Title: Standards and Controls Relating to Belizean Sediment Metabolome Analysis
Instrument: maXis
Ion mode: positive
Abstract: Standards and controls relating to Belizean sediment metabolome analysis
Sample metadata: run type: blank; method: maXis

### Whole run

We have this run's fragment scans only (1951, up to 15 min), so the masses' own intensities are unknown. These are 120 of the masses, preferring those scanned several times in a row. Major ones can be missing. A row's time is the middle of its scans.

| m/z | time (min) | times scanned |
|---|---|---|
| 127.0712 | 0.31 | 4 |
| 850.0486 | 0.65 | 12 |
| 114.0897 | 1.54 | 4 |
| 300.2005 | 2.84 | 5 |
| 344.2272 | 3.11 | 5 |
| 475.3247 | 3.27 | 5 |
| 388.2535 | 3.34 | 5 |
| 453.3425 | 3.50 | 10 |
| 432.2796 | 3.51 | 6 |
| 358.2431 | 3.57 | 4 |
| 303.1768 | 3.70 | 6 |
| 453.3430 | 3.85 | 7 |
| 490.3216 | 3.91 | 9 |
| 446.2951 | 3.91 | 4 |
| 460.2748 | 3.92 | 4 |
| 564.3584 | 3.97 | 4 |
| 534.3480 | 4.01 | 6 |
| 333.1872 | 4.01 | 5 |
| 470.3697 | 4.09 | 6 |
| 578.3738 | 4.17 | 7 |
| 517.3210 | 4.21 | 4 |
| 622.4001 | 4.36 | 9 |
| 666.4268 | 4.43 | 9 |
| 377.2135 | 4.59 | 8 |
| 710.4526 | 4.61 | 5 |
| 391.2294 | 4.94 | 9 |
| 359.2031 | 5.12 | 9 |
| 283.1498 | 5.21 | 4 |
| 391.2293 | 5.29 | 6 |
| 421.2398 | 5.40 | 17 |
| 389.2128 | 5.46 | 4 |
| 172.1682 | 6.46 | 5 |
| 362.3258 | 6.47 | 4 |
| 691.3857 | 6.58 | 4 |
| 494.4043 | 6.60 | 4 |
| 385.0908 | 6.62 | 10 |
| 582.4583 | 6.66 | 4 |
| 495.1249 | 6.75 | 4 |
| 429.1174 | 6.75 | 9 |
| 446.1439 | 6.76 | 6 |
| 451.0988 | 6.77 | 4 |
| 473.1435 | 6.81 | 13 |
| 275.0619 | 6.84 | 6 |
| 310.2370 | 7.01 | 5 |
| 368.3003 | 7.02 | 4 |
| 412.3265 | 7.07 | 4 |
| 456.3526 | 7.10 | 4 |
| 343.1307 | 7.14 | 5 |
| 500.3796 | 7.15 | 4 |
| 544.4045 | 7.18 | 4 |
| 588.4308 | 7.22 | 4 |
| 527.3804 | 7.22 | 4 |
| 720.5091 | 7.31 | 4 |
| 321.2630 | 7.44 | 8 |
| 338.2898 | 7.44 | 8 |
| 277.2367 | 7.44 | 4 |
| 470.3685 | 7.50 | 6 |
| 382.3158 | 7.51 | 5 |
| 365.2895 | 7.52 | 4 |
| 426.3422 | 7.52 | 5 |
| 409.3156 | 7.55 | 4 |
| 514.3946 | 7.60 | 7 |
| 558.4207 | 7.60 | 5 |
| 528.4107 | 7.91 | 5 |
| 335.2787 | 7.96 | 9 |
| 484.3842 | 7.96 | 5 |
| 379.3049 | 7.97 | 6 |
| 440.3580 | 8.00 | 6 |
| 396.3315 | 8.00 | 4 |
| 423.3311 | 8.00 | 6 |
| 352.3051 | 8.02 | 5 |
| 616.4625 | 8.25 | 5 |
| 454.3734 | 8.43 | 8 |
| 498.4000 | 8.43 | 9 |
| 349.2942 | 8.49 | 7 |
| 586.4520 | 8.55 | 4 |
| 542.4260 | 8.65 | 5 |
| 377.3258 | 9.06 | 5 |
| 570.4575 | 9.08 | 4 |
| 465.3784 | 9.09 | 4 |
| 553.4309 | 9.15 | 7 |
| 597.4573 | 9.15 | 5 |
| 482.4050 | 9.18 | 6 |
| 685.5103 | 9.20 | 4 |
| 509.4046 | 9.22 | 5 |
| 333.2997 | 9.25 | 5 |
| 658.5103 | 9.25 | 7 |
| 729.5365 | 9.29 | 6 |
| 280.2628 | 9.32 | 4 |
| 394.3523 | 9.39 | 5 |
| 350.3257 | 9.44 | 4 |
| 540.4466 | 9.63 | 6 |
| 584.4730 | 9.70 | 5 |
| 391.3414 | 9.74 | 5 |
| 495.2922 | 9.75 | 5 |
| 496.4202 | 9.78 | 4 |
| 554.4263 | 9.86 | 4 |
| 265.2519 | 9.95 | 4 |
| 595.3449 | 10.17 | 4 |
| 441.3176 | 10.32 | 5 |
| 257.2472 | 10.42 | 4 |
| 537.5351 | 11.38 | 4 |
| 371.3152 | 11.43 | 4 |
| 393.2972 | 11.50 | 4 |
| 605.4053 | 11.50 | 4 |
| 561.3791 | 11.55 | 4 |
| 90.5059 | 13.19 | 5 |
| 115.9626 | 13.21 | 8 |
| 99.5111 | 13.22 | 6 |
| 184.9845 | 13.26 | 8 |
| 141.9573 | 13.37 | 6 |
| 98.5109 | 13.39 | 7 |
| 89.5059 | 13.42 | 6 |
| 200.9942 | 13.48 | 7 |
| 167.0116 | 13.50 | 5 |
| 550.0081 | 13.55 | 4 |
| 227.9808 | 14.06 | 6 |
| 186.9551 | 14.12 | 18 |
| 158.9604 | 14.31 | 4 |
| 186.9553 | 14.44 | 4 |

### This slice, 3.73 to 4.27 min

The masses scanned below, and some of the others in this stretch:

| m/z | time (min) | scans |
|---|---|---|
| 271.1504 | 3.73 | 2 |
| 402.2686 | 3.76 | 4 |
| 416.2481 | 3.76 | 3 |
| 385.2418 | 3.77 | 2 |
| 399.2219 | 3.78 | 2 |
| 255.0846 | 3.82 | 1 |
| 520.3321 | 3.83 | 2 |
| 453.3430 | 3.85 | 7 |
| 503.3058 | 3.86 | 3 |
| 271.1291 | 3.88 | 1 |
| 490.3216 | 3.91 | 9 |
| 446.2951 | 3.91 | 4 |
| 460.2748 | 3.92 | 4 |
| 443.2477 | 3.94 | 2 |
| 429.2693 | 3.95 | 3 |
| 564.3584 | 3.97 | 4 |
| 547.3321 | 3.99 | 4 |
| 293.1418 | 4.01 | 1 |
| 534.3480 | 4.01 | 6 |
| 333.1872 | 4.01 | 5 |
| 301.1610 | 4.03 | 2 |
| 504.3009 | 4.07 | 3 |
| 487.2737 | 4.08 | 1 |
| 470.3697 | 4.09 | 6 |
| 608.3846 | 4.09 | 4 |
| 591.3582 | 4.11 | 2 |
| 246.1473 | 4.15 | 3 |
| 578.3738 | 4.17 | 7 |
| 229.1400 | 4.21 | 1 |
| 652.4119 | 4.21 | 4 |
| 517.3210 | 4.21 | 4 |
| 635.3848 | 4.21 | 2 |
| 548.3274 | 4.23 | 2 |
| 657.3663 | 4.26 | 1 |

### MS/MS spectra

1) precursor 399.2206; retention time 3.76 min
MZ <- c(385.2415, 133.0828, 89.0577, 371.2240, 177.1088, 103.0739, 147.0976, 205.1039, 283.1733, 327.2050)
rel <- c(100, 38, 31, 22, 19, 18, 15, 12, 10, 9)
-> Tentative composition C17H35O10+. Some main peaks are unassigned, so the spectrum may be mixed.

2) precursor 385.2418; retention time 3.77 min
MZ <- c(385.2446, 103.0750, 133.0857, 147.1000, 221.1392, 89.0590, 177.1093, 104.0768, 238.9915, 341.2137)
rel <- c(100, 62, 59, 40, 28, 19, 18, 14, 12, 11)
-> Low-mass fragments fit 133.0857 C6H13O3+, 103.0750 C5H11O2+, 89.0590 C4H9O2+. Formula candidates: C17H37O9+, score 0.16.

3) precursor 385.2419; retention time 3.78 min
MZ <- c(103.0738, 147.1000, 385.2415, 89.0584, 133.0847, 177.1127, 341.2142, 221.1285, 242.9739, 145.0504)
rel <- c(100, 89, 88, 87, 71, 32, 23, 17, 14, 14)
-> C17H37O9+; most likely C17H36O9 as [M+H]+. No structure assigned.
Chance of each structure for C17H36O9 [M+H]+:
- COCCOCCOCCOCCOCCOCCOCCOCCO (48%)
- OCCOCCCOCC(COCCOCCO)OCCCOCCO (3%)
- not listed (49%)
Peak assignments:
- 385.2415 = C17H37O9+ (precursor)
- 341.2142 = C15H33O8+ (C2H4O lost)
- 147.1000 = C7H15O3+
- 133.0847 = C6H13O3+
- 103.0738 = C5H11O2+
- 89.0584 = C4H9O2+

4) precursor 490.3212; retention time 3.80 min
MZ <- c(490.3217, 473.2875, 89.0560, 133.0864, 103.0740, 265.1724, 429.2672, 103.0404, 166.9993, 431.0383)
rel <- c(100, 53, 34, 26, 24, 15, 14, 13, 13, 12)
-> Tentative composition C21H48NO11+.

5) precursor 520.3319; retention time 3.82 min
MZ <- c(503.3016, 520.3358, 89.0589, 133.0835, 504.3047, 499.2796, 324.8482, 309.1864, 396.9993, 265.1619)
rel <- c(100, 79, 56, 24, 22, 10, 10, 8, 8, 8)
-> Neutral losses: NH3 to 503.3016. Low-mass fragments fit 89.0589 C4H9O2+.

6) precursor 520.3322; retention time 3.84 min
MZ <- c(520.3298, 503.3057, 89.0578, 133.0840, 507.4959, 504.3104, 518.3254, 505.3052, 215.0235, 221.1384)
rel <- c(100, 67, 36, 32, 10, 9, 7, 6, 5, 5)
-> Tentative composition C22H50NO12+.

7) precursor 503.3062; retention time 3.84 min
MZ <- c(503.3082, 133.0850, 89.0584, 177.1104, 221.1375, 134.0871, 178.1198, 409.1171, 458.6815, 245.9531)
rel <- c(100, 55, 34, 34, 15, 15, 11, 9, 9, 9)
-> Low-mass fragments fit 133.0850 C6H13O3+, 89.0584 C4H9O2+. Formula candidates: C23H43N4O8+, score 0.20. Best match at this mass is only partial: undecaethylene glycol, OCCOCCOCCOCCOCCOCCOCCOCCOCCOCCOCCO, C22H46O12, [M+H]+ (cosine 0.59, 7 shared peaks).

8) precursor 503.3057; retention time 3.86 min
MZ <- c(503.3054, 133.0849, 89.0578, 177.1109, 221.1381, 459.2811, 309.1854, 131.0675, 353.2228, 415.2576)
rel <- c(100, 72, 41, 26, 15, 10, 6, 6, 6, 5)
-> [M+H]+ of C22H46O12, probably undecaethylene glycol, OCCOCCOCCOCCOCCOCCOCCOCCOCCOCCOCCO. A better scan would help confirm this.
Chance of each structure for C22H46O12 [M+H]+:
- undecaethylene glycol, OCCOCCOCCOCCOCCOCCOCCOCCOCCOCCOCCO (78%)
- not listed (22%)
Peak assignments:
- 503.3054 = C22H47O12+ (precursor)
- 133.0849 = C6H13O3+ (piece *CCOCCOCCO)

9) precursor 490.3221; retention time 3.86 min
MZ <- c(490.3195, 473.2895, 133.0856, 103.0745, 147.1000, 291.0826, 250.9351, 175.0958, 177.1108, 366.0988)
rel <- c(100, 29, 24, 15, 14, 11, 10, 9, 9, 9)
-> Tentative composition C21H48NO11+.

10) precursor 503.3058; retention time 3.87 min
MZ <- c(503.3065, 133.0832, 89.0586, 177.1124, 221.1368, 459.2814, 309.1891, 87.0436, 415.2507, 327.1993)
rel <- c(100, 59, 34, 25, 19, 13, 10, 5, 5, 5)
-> Low-mass fragments fit 89.0586 C4H9O2+, 87.0436 C4H7O2+. Formula candidates: C23H43N4O8+, score 0.10.

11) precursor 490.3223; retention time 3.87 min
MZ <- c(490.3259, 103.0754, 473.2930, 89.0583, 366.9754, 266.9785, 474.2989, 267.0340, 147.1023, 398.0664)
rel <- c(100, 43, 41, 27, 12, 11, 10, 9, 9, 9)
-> Neutral losses: NH3 to 473.2930.

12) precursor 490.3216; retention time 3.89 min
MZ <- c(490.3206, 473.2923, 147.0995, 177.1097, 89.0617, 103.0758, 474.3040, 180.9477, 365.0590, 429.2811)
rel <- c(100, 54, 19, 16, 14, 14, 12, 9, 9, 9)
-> Tentative composition C21H48NO11+. A better scan would help confirm this.

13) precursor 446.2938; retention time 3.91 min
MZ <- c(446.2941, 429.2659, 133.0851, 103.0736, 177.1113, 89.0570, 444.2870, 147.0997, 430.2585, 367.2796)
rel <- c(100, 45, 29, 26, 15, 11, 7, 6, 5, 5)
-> [M+NH4]+ of C19H40O10, probably nonaethylene glycol monomethyl ether, COCCOCCOCCOCCOCCOCCOCCOCCOCCO.
Chance of each structure for C19H40O10 [M+NH4]+:
- nonaethylene glycol monomethyl ether, COCCOCCOCCOCCOCCOCCOCCOCCOCCO (71%)
- not listed (29%)
Peak assignments:
- 429.2659 = C19H41O10+ (NH3 lost)
- 147.0997 = C7H15O3+ (piece *CCOCCOCCOC)
- 133.0851 = C6H13O3+

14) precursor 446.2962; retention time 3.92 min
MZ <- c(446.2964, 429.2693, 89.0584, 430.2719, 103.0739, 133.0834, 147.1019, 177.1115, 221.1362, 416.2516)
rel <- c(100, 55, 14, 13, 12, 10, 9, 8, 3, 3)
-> Low-mass fragments fit 89.0584 C4H9O2+.

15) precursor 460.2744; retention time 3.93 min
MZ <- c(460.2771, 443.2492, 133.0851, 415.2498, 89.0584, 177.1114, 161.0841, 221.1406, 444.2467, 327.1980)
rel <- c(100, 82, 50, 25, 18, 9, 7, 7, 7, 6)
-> Neutral losses: CH3NO to 415.2498. Low-mass fragments fit 133.0851 C6H13O3+, 89.0584 C4H9O2+.

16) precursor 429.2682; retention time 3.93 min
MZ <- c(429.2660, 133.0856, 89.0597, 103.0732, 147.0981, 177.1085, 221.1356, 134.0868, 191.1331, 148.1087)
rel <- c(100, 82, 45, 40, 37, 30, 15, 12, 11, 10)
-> Appears at about the same time as scan 13, and the two masses fit one molecule, C19H40O10, as [M+NH4]+ there and [M+H]+ here. The ion is then C19H41O10+.

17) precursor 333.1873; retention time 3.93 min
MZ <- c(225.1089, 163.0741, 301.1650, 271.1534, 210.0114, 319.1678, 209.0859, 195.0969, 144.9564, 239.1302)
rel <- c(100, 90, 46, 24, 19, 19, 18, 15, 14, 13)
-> C12H25N6O5+; most likely C12H24N6O5 as [M+H]+. No structure assigned. A better scan would help confirm this.
Chance of each structure for C12H24N6O5 [M+H]+:
- COCN(COC)c1nc(NCO)nc(N(COC)COC)n1 (23%)
- COCNc1nc(N(CO)COC)nc(N(COC)COC)n1 (20%)
- COCN(C)c1nc(N(CO)COC)nc(N(CO)COC)n1 (8%)
- not listed (49%)
Peak assignments:
- 225.1089 = C10H15N3O3+•
- 209.0859 = C5H13N4O5+
- 195.0969 = C6H15N2O5+

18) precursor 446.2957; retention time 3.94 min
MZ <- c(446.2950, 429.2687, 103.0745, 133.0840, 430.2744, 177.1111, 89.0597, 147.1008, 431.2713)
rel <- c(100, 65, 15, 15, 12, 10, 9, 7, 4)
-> The ion is C19H44NO10+. Another ion of the same compound would help confirm this.

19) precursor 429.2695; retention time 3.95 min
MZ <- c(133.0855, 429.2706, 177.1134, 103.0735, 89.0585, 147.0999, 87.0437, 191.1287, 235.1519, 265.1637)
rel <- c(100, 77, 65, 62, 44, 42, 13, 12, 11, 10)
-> Elutes with scan 13, and together they fit one molecule, C19H40O10, as [M+NH4]+ there and [M+H]+ here. From this scan alone: Low-mass fragments fit 133.0855 C6H13O3+, 89.0585 C4H9O2+, 87.0437 C4H7O2+. Formula candidates: C20H37N4O6+, score 0.11.

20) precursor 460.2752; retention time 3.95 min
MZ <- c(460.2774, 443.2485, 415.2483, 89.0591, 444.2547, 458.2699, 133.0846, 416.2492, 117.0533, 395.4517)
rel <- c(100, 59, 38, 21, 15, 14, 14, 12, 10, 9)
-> Low-mass fragments fit 117.0533 C5H9O3+, 89.0591 C4H9O2+.

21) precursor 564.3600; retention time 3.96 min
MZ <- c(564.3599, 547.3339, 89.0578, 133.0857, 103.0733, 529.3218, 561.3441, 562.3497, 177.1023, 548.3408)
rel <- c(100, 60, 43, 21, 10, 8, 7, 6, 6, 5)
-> Neutral losses: H2O + NH3 to 529.3218. Low-mass fragments fit 133.0857 C6H13O3+. Formula candidates: C28H51N3NaO7+, score 0.40.

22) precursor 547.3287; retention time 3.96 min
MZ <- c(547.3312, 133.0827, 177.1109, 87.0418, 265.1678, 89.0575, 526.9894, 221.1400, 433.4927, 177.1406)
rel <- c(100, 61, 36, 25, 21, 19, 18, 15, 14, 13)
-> Tentative composition C24H51O13+. A better scan would help confirm this. Some main peaks are unassigned, so the spectrum may be mixed.

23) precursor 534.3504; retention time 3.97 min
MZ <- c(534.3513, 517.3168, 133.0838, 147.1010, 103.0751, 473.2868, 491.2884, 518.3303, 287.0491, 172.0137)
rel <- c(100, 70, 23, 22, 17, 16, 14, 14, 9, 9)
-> Tentative composition C25H54NNaO7P+. The call may need more than this one scan.

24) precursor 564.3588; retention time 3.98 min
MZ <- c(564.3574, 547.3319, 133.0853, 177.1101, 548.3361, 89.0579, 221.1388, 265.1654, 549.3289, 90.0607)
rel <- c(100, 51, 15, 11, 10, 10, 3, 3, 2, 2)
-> The ion is C24H54NO13+. A better scan would help confirm this.

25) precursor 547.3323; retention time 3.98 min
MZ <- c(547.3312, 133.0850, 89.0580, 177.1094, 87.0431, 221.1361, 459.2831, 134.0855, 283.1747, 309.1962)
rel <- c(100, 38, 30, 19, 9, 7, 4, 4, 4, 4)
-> [M+H]+ of C24H50O13, probably dodecaethylene glycol, OCCOCCOCCOCCOCCOCCOCCOCCOCCOCCOCCOCCO.

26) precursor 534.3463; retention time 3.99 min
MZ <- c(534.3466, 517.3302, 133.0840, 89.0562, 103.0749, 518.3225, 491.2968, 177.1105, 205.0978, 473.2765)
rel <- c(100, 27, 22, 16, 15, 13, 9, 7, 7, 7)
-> Tentative composition C23H52NO12+.

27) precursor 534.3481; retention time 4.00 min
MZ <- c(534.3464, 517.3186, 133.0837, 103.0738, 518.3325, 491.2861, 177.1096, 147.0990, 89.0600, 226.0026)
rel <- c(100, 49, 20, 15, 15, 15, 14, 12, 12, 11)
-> Tentative composition C23H52NO12+. A better scan would help confirm this.

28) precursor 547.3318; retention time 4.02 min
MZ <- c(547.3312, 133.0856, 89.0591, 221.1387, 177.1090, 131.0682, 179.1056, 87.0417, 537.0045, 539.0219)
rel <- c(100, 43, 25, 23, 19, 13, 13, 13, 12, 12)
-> [M+H]+ of C24H50O13; best candidate, uncertain: dodecaethylene glycol, OCCOCCOCCOCCOCCOCCOCCOCCOCCOCCOCCOCCO.

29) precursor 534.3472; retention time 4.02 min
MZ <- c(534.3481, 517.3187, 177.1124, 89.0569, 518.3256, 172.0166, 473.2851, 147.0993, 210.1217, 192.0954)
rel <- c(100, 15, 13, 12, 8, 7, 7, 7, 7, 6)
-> Neutral losses: NH3 to 517.3187.

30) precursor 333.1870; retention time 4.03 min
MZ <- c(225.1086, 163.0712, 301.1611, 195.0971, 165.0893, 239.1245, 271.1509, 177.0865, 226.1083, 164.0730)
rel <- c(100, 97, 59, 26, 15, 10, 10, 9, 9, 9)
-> C12H25N6O5+; most likely C12H24N6O5 as [M+H]+. No structure assigned.
Chance of each structure for C12H24N6O5 [M+H]+:
- COCN(COC)c1nc(NCO)nc(N(COC)COC)n1 (47%)
- COCNc1nc(N(CO)COC)nc(N(COC)COC)n1 (30%)
- not listed (23%)
Peak assignments:
- 301.1611 = C11H21N6O4+ (CH4O lost)
- 239.1245 = C11H17N3O3+•
- 225.1086 = C10H15N3O3+•
- 195.0971 = C6H15N2O5+
- 163.0712 = C6H7N6+

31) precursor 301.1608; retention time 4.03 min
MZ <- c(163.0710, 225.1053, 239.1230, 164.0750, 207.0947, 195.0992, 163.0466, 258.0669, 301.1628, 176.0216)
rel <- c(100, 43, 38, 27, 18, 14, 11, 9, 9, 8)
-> C11H21N6O4+; most likely C11H20N6O4 as [M+H]+. No structure assigned. A better scan would help confirm this.
Chance of each structure:
- COCNc1nc(N(CO)COC)nc(N(CO)COC)n1 as [M+H-H2O]+ (15%)
- COCNc1nc(NC(C)=O)nc(N(COC)COC)n1 as [M+H]+ (6%)
- COCN(CO)c1nc(NCO)nc(N(COC)COC)n1 as [M+H-H2O]+ (5%)
- COCNc1nc(N(C)COC)nc(N(C=O)COC)n1 as [M+H]+ (3%)
- not listed (71%)
Peak assignments:
- 301.1628 = C11H21N6O4+ (precursor)
- 239.1230 = C9H15N6O2+ (C2H6O2 lost)
- 195.0992 = C9H13N3O2+•

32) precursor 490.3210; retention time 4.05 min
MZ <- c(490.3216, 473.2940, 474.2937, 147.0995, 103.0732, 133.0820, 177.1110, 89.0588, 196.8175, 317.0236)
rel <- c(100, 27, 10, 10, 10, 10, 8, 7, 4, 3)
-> C21H48NO11+; most likely C21H44O11 as [M+NH4]+. No structure assigned.

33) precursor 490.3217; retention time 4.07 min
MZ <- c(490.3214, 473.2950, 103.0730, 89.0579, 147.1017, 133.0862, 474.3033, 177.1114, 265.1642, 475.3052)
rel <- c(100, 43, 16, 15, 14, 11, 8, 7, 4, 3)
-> Tentative composition C21H48NO11+. A better scan would help confirm this.

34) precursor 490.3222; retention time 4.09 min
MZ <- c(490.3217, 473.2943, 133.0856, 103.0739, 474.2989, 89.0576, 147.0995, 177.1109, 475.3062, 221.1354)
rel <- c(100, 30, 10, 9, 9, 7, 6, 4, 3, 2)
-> Neutral losses: NH3 to 473.2943. Low-mass fragments fit 133.0856 C6H13O3+. Formula candidates: C25H45N3NaO5+, score 0.09.

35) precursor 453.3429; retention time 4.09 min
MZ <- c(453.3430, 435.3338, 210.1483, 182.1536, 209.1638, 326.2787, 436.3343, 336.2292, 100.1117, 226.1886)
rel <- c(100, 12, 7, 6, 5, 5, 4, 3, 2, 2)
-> Tentative composition C24H45N4O4+. Another ion of the same compound would help confirm this.
Peak assignments:
- 453.3430 = C24H45N4O4+ (precursor)
- 326.2787 = C18H36N3O2+
- 210.1483 = C12H20NO2+
- 209.1638 = C12H21N2O+
- 182.1536 = C11H20NO+
- 100.1117 = C6H14N+

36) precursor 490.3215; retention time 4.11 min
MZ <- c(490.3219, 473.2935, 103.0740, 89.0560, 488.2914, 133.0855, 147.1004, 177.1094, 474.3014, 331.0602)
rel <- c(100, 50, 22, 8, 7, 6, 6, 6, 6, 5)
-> Neutral losses: NH3 to 473.2935. Low-mass fragments fit 147.1004 C7H15O3+, 133.0855 C6H13O3+.

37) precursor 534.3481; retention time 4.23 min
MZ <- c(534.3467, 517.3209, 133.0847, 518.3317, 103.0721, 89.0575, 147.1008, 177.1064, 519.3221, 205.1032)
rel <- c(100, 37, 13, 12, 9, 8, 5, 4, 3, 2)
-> Tentative composition C23H52NO12+. A better scan would help confirm this.

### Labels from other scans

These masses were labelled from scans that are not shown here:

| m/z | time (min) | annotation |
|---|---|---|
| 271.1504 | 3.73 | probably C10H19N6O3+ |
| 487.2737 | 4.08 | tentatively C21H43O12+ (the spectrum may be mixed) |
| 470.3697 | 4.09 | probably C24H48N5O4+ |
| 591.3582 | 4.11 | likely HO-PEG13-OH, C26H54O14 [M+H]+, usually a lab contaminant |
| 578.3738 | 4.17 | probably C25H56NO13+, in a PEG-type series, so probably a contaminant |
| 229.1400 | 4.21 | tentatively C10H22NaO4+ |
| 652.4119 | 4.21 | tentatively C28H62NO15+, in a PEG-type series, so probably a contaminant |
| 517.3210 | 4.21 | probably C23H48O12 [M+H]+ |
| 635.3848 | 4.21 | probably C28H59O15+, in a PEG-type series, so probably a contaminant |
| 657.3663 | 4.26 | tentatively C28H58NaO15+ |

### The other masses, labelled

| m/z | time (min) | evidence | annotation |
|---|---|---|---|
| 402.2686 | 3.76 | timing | probably [M+NH4]+ of the molecule that gives 385.2418 (C17H36O9) |
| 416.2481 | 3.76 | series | likely an ethoxylated polymer, in a series with steps of C2H4O |
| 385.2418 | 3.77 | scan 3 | probably C17H36O9 [M+H]+ |
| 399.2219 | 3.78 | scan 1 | tentatively C17H35O10+ (the spectrum may be mixed) |
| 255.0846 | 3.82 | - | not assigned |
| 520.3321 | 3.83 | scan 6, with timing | probably [M+NH4]+ of the molecule that gives 503.3058 (likely undecaethylene glycol), usually a lab contaminant |
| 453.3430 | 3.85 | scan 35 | tentatively C24H45N4O4+ |
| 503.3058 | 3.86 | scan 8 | likely undecaethylene glycol, C22H46O12 [M+H]+, usually a lab contaminant |
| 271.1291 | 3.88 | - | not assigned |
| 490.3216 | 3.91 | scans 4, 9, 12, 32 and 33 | probably C21H44O11 [M+NH4]+, in a PEG-type series, so probably a contaminant |
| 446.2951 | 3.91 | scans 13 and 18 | likely nonaethylene glycol monomethyl ether, C19H40O10 [M+NH4]+, usually a lab contaminant |
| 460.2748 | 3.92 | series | likely an ethoxylated polymer, in a series with steps of C2H4O |
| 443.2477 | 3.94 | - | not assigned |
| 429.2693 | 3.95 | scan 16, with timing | probably [M+H]+ of the molecule that gives 446.2951 (likely nonaethylene glycol monomethyl ether), usually a lab contaminant |
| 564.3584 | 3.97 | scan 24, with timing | probably [M+NH4]+ of the molecule that gives 547.3321 (likely dodecaethylene glycol), usually a lab contaminant |
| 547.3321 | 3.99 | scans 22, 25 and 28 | likely dodecaethylene glycol, C24H50O13 [M+H]+, usually a lab contaminant |
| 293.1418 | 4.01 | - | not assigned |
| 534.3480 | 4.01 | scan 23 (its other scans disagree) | tentatively C25H54NNaO7P+, in a PEG-type series, so probably a contaminant |
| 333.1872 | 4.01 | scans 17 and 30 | probably C12H24N6O5 [M+H]+ |
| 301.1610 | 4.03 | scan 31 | probably C11H20N6O4 [M+H]+ |
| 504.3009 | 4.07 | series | likely an ethoxylated polymer, in a series with steps of C2H4O |
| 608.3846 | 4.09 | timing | probably [M+NH4]+ of the molecule that gives 591.3582 (likely HO-PEG13-OH), usually a lab contaminant |
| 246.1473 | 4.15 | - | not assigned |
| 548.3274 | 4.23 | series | likely an ethoxylated polymer, in a series with steps of C2H4O |

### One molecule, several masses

- At 3.77 min, 2 masses probably come from one molecule, C17H36O9: 385.2418 [M+H]+ and 402.2686 [M+NH4]+.
- At 3.86 min, 2 masses probably come from one molecule, likely undecaethylene glycol (C22H46O12), usually a lab contaminant: 503.3058 [M+H]+ and 520.3321 [M+NH4]+.
- At 3.91 min, 2 masses probably come from one molecule, likely nonaethylene glycol monomethyl ether (C19H40O10), usually a lab contaminant: 446.2951 [M+NH4]+ and 429.2693 [M+H]+.
- At 3.99 min, 2 masses probably come from one molecule, likely dodecaethylene glycol (C24H50O13), usually a lab contaminant: 547.3321 [M+H]+ and 564.3584 [M+NH4]+.
- At 4.11 min, 2 masses probably come from one molecule, likely HO-PEG13-OH (C26H54O14), usually a lab contaminant: 591.3582 [M+H]+ and 608.3846 [M+NH4]+.